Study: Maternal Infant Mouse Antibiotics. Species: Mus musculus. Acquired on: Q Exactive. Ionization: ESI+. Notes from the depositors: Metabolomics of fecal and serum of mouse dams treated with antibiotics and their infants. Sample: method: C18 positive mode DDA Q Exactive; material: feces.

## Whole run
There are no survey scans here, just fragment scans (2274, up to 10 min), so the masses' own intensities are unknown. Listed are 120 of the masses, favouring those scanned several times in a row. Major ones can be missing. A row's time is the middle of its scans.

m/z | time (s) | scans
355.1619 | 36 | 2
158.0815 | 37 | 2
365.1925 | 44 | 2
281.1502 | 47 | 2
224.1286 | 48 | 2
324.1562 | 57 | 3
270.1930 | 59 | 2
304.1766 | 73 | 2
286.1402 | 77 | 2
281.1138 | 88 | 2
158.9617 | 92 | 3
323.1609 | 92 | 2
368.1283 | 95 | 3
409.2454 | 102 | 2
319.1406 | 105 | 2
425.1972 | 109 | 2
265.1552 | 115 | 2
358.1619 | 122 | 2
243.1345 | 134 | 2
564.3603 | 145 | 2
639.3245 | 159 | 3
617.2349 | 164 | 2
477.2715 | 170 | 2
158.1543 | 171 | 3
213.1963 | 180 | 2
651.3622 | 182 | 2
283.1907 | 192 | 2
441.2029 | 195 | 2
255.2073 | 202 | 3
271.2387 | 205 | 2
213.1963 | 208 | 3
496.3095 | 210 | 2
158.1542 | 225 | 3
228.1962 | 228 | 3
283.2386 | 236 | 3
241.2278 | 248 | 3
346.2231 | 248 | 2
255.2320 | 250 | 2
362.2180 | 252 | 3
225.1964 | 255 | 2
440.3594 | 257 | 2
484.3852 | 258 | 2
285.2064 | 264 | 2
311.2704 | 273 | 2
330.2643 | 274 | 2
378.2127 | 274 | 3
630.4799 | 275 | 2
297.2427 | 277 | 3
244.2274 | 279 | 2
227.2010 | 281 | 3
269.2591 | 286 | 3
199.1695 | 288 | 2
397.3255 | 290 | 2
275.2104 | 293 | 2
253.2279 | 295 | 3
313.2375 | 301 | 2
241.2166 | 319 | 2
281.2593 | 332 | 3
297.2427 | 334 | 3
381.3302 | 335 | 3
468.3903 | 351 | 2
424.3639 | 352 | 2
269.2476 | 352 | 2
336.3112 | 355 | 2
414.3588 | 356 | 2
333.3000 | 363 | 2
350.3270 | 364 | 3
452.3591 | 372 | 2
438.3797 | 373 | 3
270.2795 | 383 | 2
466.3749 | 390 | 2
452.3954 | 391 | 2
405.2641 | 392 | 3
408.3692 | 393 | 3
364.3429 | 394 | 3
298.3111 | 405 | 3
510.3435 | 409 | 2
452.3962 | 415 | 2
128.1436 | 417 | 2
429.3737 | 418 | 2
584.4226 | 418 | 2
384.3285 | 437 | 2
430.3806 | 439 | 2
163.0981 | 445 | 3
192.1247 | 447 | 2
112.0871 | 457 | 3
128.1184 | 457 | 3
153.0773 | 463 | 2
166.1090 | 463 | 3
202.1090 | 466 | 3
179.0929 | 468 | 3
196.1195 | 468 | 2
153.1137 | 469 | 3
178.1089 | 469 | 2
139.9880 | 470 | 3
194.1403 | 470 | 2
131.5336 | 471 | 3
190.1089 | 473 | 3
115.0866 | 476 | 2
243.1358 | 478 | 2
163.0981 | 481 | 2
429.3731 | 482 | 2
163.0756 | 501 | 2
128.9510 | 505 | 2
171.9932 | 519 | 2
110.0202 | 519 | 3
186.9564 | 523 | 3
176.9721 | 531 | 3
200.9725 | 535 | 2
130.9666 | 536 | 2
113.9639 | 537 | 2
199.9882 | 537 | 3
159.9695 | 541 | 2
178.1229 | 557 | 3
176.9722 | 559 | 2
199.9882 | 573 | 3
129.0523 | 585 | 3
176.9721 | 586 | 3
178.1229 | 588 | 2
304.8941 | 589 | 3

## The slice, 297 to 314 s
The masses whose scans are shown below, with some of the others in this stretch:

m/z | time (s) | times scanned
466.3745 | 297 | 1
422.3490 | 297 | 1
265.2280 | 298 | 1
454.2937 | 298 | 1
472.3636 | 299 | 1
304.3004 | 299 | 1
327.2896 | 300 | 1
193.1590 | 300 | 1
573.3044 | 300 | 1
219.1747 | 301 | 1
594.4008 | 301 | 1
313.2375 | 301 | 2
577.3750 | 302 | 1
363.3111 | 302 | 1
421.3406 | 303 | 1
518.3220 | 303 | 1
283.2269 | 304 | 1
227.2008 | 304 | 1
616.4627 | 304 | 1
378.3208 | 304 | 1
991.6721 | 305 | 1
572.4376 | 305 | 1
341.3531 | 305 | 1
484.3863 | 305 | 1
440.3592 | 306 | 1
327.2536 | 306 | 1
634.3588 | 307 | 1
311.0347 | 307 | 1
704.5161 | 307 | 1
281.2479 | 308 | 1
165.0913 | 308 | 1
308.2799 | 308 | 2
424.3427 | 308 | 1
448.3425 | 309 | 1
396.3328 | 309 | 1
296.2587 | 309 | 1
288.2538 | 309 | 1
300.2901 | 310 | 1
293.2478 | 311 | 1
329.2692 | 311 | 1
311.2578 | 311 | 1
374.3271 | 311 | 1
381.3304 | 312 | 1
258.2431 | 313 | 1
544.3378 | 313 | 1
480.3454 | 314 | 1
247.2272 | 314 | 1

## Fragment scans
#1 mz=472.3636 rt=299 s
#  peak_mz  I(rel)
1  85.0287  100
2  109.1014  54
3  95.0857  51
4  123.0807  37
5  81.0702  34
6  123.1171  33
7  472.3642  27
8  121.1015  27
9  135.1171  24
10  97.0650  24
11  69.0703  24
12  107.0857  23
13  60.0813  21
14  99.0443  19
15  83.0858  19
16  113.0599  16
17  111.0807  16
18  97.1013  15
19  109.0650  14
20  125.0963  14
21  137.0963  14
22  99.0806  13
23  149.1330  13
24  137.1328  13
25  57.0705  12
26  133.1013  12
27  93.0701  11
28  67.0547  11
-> Level 3: CAR 19:1;O2 | C26H49NO6 | [M+H]+. Only the carbons, unsaturation and extra oxygens of the chain are known.
Annotated peaks: 57.0705 = C4H9+; 60.0813 = C3H10N+; 67.0547 = C5H7+; 69.0703 = C5H9+; 81.0702 = C6H9+; 83.0858 = C6H11+; 85.0287 = C4H5O2+; 93.0701 = C7H9+; 95.0857 = C7H11+; 97.0650 = C6H9O+; 97.1013 = C7H13+; 99.0443 = C5H7O2+; 99.0806 = C6H11O+; 107.0857 = C8H11+; 109.0650 = C7H9O+; 109.1014 = C8H13+; 111.0807 = C7H11O+; 113.0599 = C6H9O2+; 121.1015 = C9H13+; 123.0807 = C8H11O+; 123.1171 = C9H15+; 125.0963 = C8H13O+; 133.1013 = C10H13+; 135.1171 = C10H15+; 137.0963 = C9H13O+; 137.1328 = C10H17+; 149.1330 = C11H17+; 472.3642 = precursor

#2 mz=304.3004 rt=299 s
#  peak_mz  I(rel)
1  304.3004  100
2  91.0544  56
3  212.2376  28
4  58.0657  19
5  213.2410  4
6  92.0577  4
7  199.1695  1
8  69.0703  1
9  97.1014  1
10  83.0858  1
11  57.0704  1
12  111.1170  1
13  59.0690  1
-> The ion is C21H38N+. Estimated probability 1.00. Class: Benzene and substituted derivatives.
Annotated peaks: 58.0657 = C3H8N+; 91.0544 = C7H7+; 212.2376 = C14H30N+ (loss of C7H8); 304.3004 = precursor

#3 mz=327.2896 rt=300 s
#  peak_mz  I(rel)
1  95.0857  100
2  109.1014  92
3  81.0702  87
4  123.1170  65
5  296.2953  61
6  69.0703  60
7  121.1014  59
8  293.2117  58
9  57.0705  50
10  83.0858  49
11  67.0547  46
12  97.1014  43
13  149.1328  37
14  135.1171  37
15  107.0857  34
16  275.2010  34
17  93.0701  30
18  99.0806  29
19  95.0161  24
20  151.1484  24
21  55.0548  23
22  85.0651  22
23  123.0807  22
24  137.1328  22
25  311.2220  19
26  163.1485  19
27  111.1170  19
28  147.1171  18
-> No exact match. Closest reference: FA 18:1 ([M+H]+ 283.2632), shifted by +44.0262 (+C2H4O). (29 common, 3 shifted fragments) Formula C20H38O3, [M+H]+. The link is tentative.
Annotated peaks: 55.0548 = C4H7+; 57.0705 = C4H9+; 67.0547 = C5H7+; 69.0703 = C5H9+; 81.0702 = C6H9+; 83.0858 = C6H11+; 85.0651 = C5H9O+; 93.0701 = C7H9+; 95.0857 = C7H11+; 97.1014 = C7H13+; 99.0806 = C6H11O+; 107.0857 = C8H11+; 109.1014 = C8H13+; 111.1170 = C8H15+; 121.1014 = C9H13+; 123.0807 = C8H11O+; 123.1170 = C9H15+; 135.1171 = C10H15+; 137.1328 = C10H17+; 147.1171 = C11H15+; 149.1328 = C11H17+; 151.1484 = C11H19+; 163.1485 = C12H19+

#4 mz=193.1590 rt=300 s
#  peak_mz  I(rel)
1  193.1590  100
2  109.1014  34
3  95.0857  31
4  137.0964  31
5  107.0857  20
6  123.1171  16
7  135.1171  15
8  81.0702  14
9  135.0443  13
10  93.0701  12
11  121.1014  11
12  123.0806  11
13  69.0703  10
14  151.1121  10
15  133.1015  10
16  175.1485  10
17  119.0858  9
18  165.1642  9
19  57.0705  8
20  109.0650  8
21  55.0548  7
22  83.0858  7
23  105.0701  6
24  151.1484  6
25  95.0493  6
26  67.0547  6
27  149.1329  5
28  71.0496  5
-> Ion C13H21O+, likely [M+H]+ of C13H20O; structure open. Estimated probability 0.79.
Annotated peaks: 55.0548 = C4H7+; 57.0705 = C4H9+; 67.0547 = C5H7+; 69.0703 = C5H9+; 71.0496 = C4H7O+; 81.0702 = C6H9+; 83.0858 = C6H11+; 93.0701 = C7H9+; 95.0493 = C6H7O+ (loss of C7H14); 95.0857 = C7H11+ (loss of C6H10O); 105.0701 = C8H9+ (loss of C5H12O); 107.0857 = C8H11+ (loss of C5H10O); 109.0650 = C7H9O+ (loss of C6H12); 109.1014 = C8H13+ (loss of C5H8O); 119.0858 = C9H11+ (loss of C4H10O); 121.1014 = C9H13+ (loss of C4H8O); 123.0806 = C8H11O+ (loss of C5H10); 123.1171 = C9H15+ (loss of C4H6O); 133.1015 = C10H13+ (loss of C3H8O); 135.1171 = C10H15+ (loss of C3H6O); 137.0964 = C9H13O+ (loss of C4H8); 149.1329 = C11H17+ (loss of C2H4O); 151.1121 = C10H15O+ (loss of C3H6); 151.1484 = C11H19+ (loss of C2H2O); 165.1642 = C12H21+ (loss of CO); 175.1485 = C13H19+ (loss of H2O); 193.1590 = precursor
Chance of each structure for C13H20O [M+H]+: beta-ionone, CC(=O)C=CC1=C(C)CCCC1(C)C 0.29; 2-methyl-3-(2,6,6-trimethylcyclohex-2-en-1-yl)prop-2-enal, CC(C=O)=CC1C(C)=CCCC1(C)C 0.04; 3a,6-dimethyl-6a-propan-2-yl-3,4-dihydro-1H-pentalen-2-one, CC1=CCC2(C)CC(=O)CC12C(C)C 0.04; CC(C)=C1CCC2(C)CC(=O)CC12C 0.03; none of these 0.60

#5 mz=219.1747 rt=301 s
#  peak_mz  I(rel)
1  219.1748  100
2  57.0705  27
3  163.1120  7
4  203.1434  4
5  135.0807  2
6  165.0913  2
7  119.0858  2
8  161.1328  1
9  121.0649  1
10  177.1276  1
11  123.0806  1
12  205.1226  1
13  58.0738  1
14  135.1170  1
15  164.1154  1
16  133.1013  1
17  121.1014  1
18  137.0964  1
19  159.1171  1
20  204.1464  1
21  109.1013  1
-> Ion C15H23O+, likely [M+H]+ of C15H22O; structure open. Estimated probability 0.93.
Annotated peaks: 57.0705 = C4H9+; 119.0858 = C9H11+; 121.0649 = C8H9O+ (loss of C7H14); 123.0806 = C8H11O+ (loss of C7H12); 135.0807 = C9H11O+ (loss of C6H12); 161.1328 = C12H17+ (loss of C3H6O); 163.1120 = C11H15O+ (loss of C4H8); 177.1276 = C12H17O+ (loss of C3H6); 203.1434 = C14H19O+ (loss of CH4); 219.1748 = precursor
Chance of each structure: 3,5-Di-tert-butylbenzaldehyde, CC(C)(C)c1cc(C=O)cc(C(C)(C)C)c1 as [M+H]+ 0.35; 3,5-Di-tert-butyl-4-hydroxybenzyl alcohol, CC(C)(C)c1cc(CO)cc(C(C)(C)C)c1O as [M+H-H2O]+ 0.08; none of these 0.57

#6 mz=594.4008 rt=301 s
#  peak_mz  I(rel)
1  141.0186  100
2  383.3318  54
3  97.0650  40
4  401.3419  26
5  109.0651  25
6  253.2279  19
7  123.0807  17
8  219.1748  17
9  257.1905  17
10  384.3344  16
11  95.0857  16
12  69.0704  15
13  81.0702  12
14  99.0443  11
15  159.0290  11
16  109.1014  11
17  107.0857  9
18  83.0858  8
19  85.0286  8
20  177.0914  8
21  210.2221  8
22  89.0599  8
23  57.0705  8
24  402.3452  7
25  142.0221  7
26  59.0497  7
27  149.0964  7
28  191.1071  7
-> Ion C33H56NO8+, likely [M+NH4]+ of C33H52O8; structure open. Estimated probability 0.95. Class: Steroids and steroid derivatives.
Annotated peaks: 57.0705 = C4H9+; 59.0497 = C3H7O+; 69.0704 = C5H9+; 81.0702 = C6H9+; 83.0858 = C6H11+; 85.0286 = C4H5O2+; 95.0857 = C7H11+; 97.0650 = C6H9O+; 99.0443 = C5H7O2+; 107.0857 = C8H11+; 109.0651 = C7H9O+; 109.1014 = C8H13+; 123.0807 = C8H11O+; 141.0186 = C6H5O4+; 149.0964 = C10H13O+; 159.0290 = C6H7O5+; 177.0914 = C11H13O2+; 191.1071 = C12H15O2+; 210.2221 = C14H28N+; 219.1748 = C15H23O+; 257.1905 = C18H25O+; 383.3318 = C27H43O+; 401.3419 = C27H45O2+

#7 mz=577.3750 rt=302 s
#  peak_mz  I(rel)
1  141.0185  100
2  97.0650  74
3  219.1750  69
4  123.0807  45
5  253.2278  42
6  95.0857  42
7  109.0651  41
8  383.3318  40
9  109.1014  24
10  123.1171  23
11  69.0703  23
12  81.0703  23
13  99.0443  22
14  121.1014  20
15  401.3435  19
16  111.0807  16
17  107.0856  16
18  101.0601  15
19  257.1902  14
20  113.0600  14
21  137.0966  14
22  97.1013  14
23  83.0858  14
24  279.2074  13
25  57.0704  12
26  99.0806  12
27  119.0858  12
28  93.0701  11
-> Elutes with scan 6, and the two masses fit one molecule, C33H52O8, as [M+NH4]+ there and [M+H]+ here. That would make the ion C33H53O8+.
Annotated peaks: 57.0704 = C4H9+; 69.0703 = C5H9+; 81.0703 = C6H9+; 83.0858 = C6H11+; 93.0701 = C7H9+; 95.0857 = C7H11+; 97.0650 = C6H9O+; 97.1013 = C7H13+; 99.0443 = C5H7O2+; 99.0806 = C6H11O+; 101.0601 = C5H9O2+; 107.0856 = C8H11+; 109.0651 = C7H9O+; 109.1014 = C8H13+; 111.0807 = C7H11O+; 113.0600 = C6H9O2+; 119.0858 = C9H11+; 121.1014 = C9H13+; 123.0807 = C8H11O+; 123.1171 = C9H15+; 137.0966 = C9H13O+; 141.0185 = C6H5O4+; 219.1750 = C15H23O+; 257.1902 = C18H25O+; 383.3318 = C27H43O+

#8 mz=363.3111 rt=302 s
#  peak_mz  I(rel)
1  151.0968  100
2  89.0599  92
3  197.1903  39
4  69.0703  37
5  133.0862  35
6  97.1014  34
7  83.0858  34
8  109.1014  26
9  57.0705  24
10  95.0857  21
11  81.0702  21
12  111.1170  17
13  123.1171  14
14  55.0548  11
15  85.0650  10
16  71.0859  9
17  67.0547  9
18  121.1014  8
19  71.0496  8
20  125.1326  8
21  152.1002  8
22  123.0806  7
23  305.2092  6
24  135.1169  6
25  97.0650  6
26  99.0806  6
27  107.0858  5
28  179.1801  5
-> Ion C20H43O5+, likely [M+H]+ of C20H42O5; structure open. Estimated probability 0.97.
Annotated peaks: 55.0548 = C4H7+; 57.0705 = C4H9+; 67.0547 = C5H7+; 69.0703 = C5H9+; 71.0496 = C4H7O+; 71.0859 = C5H11+; 81.0702 = C6H9+; 83.0858 = C6H11+; 85.0650 = C5H9O+; 95.0857 = C7H11+; 97.0650 = C6H9O+; 97.1014 = C7H13+; 99.0806 = C6H11O+; 107.0858 = C8H11+; 109.1014 = C8H13+; 111.1170 = C8H15+; 121.1014 = C9H13+; 123.0806 = C8H11O+; 123.1171 = C9H15+; 125.1326 = C9H17+; 135.1169 = C10H15+; 151.0968 = C6H15O4+; 179.1801 = C13H23+; 197.1903 = C13H25O+

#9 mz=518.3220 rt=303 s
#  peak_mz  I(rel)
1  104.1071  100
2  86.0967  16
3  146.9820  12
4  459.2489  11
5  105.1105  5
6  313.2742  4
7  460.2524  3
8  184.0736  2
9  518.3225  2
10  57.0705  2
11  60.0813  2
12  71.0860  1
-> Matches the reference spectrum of LPC 16:0: C24H50NO7P, ion [M+Na]+. Compound class: lysophosphatidylcholine.
Annotated peaks: 57.0705 = C4H9+; 60.0813 = C3H10N+; 71.0860 = C5H11+; 86.0967 = C5H12N+; 104.1071 = C5H14NO+; 146.9820 = C2H5NaO4P+; 313.2742 = C19H37O3+; 459.2489 = C21H41NaO7P+ (loss of C3H9N); 518.3225 = precursor

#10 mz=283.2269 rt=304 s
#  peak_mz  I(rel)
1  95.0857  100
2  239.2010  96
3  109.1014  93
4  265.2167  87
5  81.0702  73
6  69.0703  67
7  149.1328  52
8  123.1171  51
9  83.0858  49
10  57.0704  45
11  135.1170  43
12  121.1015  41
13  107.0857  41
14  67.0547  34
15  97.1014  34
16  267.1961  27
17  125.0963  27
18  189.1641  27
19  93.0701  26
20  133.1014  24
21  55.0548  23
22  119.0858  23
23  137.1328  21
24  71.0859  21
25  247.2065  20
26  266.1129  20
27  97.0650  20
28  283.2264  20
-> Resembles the [M+H-H2O]+ spectrum of FA 16:1 (m/z 237.2213); the precursor differs by +CH2O2. 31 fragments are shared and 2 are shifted. Ion formula C17H31O3+. The scaffold is a hypothesis.
Annotated peaks: 55.0548 = C4H7+; 57.0704 = C4H9+; 67.0547 = C5H7+; 69.0703 = C5H9+; 71.0859 = C5H11+; 81.0702 = C6H9+; 83.0858 = C6H11+; 93.0701 = C7H9+; 95.0857 = C7H11+; 97.0650 = C6H9O+; 97.1014 = C7H13+; 107.0857 = C8H11+; 109.1014 = C8H13+; 119.0858 = C9H11+; 121.1015 = C9H13+; 123.1171 = C9H15+; 125.0963 = C8H13O+; 133.1014 = C10H13+; 135.1170 = C10H15+; 137.1328 = C10H17+; 149.1328 = C11H17+; 265.2167 = C17H29O2+ (loss of H2O); 283.2264 = precursor

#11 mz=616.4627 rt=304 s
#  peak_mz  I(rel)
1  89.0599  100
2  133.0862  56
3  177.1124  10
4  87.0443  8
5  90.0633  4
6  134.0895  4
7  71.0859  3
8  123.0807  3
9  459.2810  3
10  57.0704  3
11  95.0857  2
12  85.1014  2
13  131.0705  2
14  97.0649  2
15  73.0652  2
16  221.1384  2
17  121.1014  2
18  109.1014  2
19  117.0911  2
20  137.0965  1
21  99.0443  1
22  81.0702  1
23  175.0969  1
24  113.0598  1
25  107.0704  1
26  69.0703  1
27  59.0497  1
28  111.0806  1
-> Tentatively CCCCCCCCCCOCCOCCOCCOCCOCCOCCOCCOCCOCCOCCO or a related isomer (C30H62O11, [M+NH4]+). Estimated probability 0.59. Class: Organooxygen compounds.
Annotated peaks: 87.0443 = C4H7O2+; 89.0599 = C4H9O2+; 133.0862 = C6H13O3+; 177.1124 = C8H17O4+

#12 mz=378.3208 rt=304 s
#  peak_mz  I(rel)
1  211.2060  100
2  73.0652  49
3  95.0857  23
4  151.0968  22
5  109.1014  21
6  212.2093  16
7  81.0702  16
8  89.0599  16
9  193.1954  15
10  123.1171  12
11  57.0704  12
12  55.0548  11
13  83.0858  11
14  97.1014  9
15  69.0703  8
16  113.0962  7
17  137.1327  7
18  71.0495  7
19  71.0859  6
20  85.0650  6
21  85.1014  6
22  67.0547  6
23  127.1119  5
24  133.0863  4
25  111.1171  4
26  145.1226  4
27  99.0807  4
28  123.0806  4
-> Ion C20H44NO5+, likely [M+NH4]+ of C20H40O5; structure open. Estimated probability 0.85.
Annotated peaks: 55.0548 = C4H7+; 57.0704 = C4H9+; 67.0547 = C5H7+; 69.0703 = C5H9+; 71.0495 = C4H7O+; 71.0859 = C5H11+; 73.0652 = C4H9O+; 81.0702 = C6H9+; 83.0858 = C6H11+; 85.0650 = C5H9O+; 85.1014 = C6H13+; 95.0857 = C7H11+; 97.1014 = C7H13+; 109.1014 = C8H13+; 111.1171 = C8H15+; 113.0962 = C7H13O+; 123.1171 = C9H15+; 127.1119 = C8H15O+; 137.1327 = C10H17+; 151.0968 = C6H15O4+; 193.1954 = C14H25+

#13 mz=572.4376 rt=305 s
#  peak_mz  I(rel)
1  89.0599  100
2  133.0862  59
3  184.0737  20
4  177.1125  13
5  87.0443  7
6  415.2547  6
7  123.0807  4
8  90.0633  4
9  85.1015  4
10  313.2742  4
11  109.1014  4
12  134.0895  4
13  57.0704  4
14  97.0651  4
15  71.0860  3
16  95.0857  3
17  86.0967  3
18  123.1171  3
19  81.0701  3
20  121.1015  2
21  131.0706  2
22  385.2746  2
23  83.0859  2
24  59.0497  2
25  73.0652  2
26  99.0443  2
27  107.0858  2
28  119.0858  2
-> Ion C28H62NO10+, likely [M+NH4]+ of C28H58O10; structure open. Estimated probability 0.95. Class: Organooxygen compounds.
Annotated peaks: 87.0443 = C4H7O2+; 89.0599 = C4H9O2+; 123.0807 = C8H11O+; 133.0862 = C6H13O3+; 177.1125 = C8H17O4+; 415.2547 = C18H39O10+
Chance of each structure for C28H58O10 [M+NH4]+: CCCCCCCCCCOCCOCCOCCOCCOCCOCCOCCOCCOCCO 0.49; CC(C)CCCCCCCOCCOCCOCCOCCOCCOCCOCCOCCOCCO 0.05; none of these 0.46

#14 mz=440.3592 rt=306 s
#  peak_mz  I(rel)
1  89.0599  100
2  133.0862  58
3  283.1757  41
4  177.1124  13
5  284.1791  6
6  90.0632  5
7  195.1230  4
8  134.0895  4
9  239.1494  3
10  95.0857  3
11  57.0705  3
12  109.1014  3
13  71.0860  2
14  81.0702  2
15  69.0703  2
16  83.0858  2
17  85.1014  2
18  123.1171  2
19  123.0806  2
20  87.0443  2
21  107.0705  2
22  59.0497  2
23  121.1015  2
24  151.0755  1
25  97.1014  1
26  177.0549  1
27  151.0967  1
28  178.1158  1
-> Ion C22H50NO7+, likely [M+NH4]+ of C22H46O7; structure open. Estimated probability 0.96. Class: Organooxygen compounds.
Annotated peaks: 89.0599 = C4H9O2+; 133.0862 = C6H13O3+; 177.1124 = C8H17O4+; 283.1757 = C12H27O7+
Chance of each structure for C22H46O7 [M+NH4]+: CCCCCCCCCCOCCOCCOCCOCCOCCOCCO 0.45; CC(C)CCCCCCCOCCOCCOCCOCCOCCOCCO 0.06; none of these 0.49

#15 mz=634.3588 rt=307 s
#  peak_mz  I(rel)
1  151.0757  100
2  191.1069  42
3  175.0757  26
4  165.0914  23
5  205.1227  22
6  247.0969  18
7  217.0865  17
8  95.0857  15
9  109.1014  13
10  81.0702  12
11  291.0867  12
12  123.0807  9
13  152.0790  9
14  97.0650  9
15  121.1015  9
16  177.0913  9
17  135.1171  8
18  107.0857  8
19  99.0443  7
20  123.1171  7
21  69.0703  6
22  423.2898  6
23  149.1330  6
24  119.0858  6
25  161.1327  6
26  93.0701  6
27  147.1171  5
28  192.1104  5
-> Ion C34H52NO10+, likely [M+NH4]+ of C34H48O10; structure open. Estimated probability 0.97.
Annotated peaks: 69.0703 = C5H9+; 81.0702 = C6H9+; 93.0701 = C7H9+; 95.0857 = C7H11+; 97.0650 = C6H9O+; 99.0443 = C5H7O2+; 107.0857 = C8H11+; 109.1014 = C8H13+; 119.0858 = C9H11+; 121.1015 = C9H13+; 123.0807 = C8H11O+; 123.1171 = C9H15+; 135.1171 = C10H15+; 147.1171 = C11H15+; 149.1330 = C11H17+; 151.0757 = C9H11O2+; 161.1327 = C12H17+; 165.0914 = C10H13O2+; 175.0757 = C11H11O2+; 177.0913 = C11H13O2+; 191.1069 = C12H15O2+; 205.1227 = C13H17O2+; 217.0865 = C13H13O3+; 247.0969 = C14H15O4+; 291.0867 = C15H15O6+; 423.2898 = C28H39O3+

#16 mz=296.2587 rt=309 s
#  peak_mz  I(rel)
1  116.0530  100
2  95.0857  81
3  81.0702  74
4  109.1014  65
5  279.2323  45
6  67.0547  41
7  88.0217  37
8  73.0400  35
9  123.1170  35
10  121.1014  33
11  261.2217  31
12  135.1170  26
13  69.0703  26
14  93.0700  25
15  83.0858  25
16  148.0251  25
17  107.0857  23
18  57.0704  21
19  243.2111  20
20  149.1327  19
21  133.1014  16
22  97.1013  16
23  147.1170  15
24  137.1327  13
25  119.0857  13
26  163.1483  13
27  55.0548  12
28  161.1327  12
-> The ion is C18H34NO2+. Estimated probability 0.99.
Annotated peaks: 55.0548 = C4H7+; 57.0704 = C4H9+; 67.0547 = C5H7+; 69.0703 = C5H9+; 81.0702 = C6H9+; 83.0858 = C6H11+; 93.0700 = C7H9+; 95.0857 = C7H11+; 97.1013 = C7H13+; 107.0857 = C8H11+; 109.1014 = C8H13+; 119.0857 = C9H11+; 121.1014 = C9H13+; 123.1170 = C9H15+; 133.1014 = C10H13+; 135.1170 = C10H15+; 137.1327 = C10H17+; 147.1170 = C11H15+; 149.1327 = C11H17+; 161.1327 = C12H17+; 163.1483 = C12H19+; 243.2111 = C18H27+ (loss of 2 H2O + NH3); 261.2217 = C18H29O+ (loss of H2O + NH3); 279.2323 = C18H31O2+ (loss of NH3)

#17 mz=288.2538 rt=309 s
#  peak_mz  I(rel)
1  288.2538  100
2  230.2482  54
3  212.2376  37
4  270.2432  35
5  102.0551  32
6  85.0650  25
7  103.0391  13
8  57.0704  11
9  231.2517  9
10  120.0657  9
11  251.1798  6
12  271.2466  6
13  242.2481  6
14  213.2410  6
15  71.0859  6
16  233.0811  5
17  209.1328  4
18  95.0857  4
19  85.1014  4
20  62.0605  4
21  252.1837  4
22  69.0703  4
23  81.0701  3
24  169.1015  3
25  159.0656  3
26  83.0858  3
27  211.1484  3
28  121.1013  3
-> Ion C16H34NO3+, likely [M+H]+ of C16H33NO3; structure open. Estimated probability 0.92.
Annotated peaks: 57.0704 = C4H9+; 62.0605 = C2H8NO+; 69.0703 = C5H9+; 71.0859 = C5H11+; 81.0701 = C6H9+; 83.0858 = C6H11+; 85.0650 = C5H9O+; 85.1014 = C6H13+; 95.0857 = C7H11+; 102.0551 = C4H8NO2+; 103.0391 = C4H7O3+; 120.0657 = C4H10NO3+; 121.1013 = C9H13+; 212.2376 = C14H30N+ (loss of C2H4O3); 230.2482 = C14H32NO+ (loss of C2H2O2); 242.2481 = C15H32NO+ (loss of CH2O2); 270.2432 = C16H32NO2+ (loss of H2O); 288.2538 = precursor

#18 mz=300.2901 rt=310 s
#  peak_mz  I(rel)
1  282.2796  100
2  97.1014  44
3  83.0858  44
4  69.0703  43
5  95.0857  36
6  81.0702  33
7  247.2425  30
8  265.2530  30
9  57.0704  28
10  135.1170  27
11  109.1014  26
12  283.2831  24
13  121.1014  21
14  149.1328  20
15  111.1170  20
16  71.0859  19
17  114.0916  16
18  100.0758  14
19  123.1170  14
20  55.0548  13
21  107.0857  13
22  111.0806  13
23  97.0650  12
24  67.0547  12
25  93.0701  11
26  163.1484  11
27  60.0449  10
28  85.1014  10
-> The ion is C18H38NO2+. Estimated probability 1.00. Class: Fatty Acyls.
Annotated peaks: 55.0548 = C4H7+; 57.0704 = C4H9+; 60.0449 = C2H6NO+; 67.0547 = C5H7+; 69.0703 = C5H9+; 71.0859 = C5H11+; 81.0702 = C6H9+; 83.0858 = C6H11+; 85.1014 = C6H13+; 93.0701 = C7H9+; 95.0857 = C7H11+; 97.0650 = C6H9O+; 97.1014 = C7H13+; 100.0758 = C5H10NO+; 107.0857 = C8H11+; 109.1014 = C8H13+; 111.0806 = C7H11O+; 111.1170 = C8H15+; 114.0916 = C6H12NO+; 121.1014 = C9H13+; 123.1170 = C9H15+; 135.1170 = C10H15+; 149.1328 = C11H17+; 163.1484 = C12H19+; 247.2425 = C18H31+ (loss of 2 H2O + NH3); 265.2530 = C18H33O+ (loss of H2O + NH3); 282.2796 = C18H36NO+ (loss of H2O)

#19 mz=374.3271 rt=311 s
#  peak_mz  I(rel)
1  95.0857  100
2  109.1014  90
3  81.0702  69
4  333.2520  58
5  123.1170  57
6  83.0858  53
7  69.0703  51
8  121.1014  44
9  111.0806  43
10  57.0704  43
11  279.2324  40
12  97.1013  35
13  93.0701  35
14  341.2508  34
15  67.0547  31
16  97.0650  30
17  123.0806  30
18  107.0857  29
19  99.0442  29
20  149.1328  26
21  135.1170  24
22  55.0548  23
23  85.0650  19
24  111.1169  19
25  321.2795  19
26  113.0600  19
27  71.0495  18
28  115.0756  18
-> Ion C21H44NO4+, likely [M+NH4]+ of C21H40O4; structure open. Estimated probability 0.94.
Annotated peaks: 55.0548 = C4H7+; 57.0704 = C4H9+; 67.0547 = C5H7+; 69.0703 = C5H9+; 71.0495 = C4H7O+; 81.0702 = C6H9+; 83.0858 = C6H11+; 85.0650 = C5H9O+; 93.0701 = C7H9+; 95.0857 = C7H11+; 97.0650 = C6H9O+; 97.1013 = C7H13+; 99.0442 = C5H7O2+; 107.0857 = C8H11+; 109.1014 = C8H13+; 111.0806 = C7H11O+; 111.1169 = C8H15+; 113.0600 = C6H9O2+; 115.0756 = C6H11O2+; 121.1014 = C9H13+; 123.0806 = C8H11O+; 123.1170 = C9H15+; 135.1170 = C10H15+; 149.1328 = C11H17+; 279.2324 = C18H31O2+; 321.2795 = C21H37O2+ (loss of 2 H2O + NH3)

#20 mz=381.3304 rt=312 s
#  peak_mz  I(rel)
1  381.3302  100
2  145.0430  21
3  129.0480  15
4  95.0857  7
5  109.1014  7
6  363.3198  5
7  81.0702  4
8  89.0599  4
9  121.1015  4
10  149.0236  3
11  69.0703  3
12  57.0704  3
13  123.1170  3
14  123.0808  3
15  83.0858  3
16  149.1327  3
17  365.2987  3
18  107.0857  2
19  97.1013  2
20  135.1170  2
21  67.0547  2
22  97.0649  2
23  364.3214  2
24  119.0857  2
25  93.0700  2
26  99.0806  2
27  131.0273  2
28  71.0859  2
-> Losses from the precursor: H2O to 363.3198. Small ions: 149.1327 C11H17+, 135.1170 C10H15+, 123.1170 C9H15+, 123.0808 C8H11O+, 121.1015 C9H13+, 119.0857 C9H11+, 109.1014 C8H13+, 107.0857 C8H11+, 99.0806 C6H11O+, 97.1013 C7H13+, 97.0649 C6H9O+, 95.0857 C7H11+, 93.0700 C7H9+, 89.0599 C4H9O2+, 83.0858 C6H11+, 81.0702 C6H9+, 71.0859 C5H11+, 69.0703 C5H9+, 67.0547 C5H7+, 57.0704 C4H9+. Often a marker: 89.0599 (polyethylene glycol unit); isomers are possible.

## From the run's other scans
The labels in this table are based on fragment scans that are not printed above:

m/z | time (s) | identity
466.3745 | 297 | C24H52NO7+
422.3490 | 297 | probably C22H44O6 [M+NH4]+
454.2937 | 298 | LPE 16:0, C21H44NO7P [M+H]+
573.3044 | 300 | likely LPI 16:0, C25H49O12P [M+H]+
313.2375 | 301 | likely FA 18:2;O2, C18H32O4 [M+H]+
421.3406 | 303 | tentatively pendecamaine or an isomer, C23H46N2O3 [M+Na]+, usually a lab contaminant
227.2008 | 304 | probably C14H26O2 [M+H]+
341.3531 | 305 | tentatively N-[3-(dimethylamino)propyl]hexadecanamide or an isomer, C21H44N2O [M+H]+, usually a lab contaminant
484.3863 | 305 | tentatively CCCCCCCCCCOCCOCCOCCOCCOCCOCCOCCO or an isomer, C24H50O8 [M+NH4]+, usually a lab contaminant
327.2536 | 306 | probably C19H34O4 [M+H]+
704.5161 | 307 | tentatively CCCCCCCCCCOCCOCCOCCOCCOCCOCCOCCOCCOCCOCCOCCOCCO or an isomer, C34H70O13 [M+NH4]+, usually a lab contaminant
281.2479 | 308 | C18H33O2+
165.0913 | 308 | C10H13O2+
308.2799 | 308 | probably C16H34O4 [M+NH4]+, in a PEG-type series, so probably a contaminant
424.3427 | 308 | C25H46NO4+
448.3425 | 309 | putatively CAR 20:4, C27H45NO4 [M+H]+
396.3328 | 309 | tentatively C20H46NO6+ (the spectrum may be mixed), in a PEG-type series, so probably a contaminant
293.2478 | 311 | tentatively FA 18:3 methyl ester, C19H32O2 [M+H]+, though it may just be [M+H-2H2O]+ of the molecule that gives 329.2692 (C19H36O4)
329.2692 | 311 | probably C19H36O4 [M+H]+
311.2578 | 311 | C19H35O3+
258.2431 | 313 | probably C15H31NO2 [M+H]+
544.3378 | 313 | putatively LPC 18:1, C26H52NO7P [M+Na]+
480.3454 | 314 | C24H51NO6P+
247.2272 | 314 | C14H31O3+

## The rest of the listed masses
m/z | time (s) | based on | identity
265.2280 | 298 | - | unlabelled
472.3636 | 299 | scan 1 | CAR 19:1;O2, C26H49NO6 [M+H]+
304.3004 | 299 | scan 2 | C21H38N+
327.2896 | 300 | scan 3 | probably C20H38O3 [M+H]+
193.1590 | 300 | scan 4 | probably C13H20O [M+H]+
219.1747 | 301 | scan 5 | probably C15H22O [M+H]+
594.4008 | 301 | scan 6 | probably C33H52O8 [M+NH4]+
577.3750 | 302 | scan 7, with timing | probably [M+H]+ of the molecule that gives 594.4008 (C33H52O8)
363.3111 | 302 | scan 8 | probably C20H42O5 [M+H]+
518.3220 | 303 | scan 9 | putatively LPC 16:0, C24H50NO7P [M+Na]+
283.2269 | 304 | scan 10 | C17H31O3+
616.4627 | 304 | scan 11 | tentatively CCCCCCCCCCOCCOCCOCCOCCOCCOCCOCCOCCOCCOCCO or an isomer, C30H62O11 [M+NH4]+, usually a lab contaminant
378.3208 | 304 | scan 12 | probably C20H40O5 [M+NH4]+
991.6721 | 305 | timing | probably [2M+H]+ of the molecule that gives 518.3220 (putatively LPC 16:0)
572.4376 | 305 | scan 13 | probably C28H58O10 [M+NH4]+, in a PEG-type series, so probably a contaminant
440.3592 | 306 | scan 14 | probably C22H46O7 [M+NH4]+, in a PEG-type series, so probably a contaminant
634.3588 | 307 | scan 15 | probably C34H48O10 [M+NH4]+
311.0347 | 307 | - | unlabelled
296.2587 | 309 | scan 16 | C18H34NO2+
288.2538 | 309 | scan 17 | probably C16H33NO3 [M+H]+
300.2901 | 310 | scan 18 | C18H38NO2+
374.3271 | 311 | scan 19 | probably C21H40O4 [M+NH4]+
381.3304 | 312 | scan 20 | unlabelled

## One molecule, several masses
- At 301 s, 2 masses probably come from one molecule, C33H52O8: 594.4008 [M+NH4]+ and 577.3750 [M+H]+.
- At 303 s, 2 masses probably come from one molecule, putatively LPC 16:0 (C24H50NO7P): 518.3220 [M+Na]+ and 991.6721 [2M+H]+.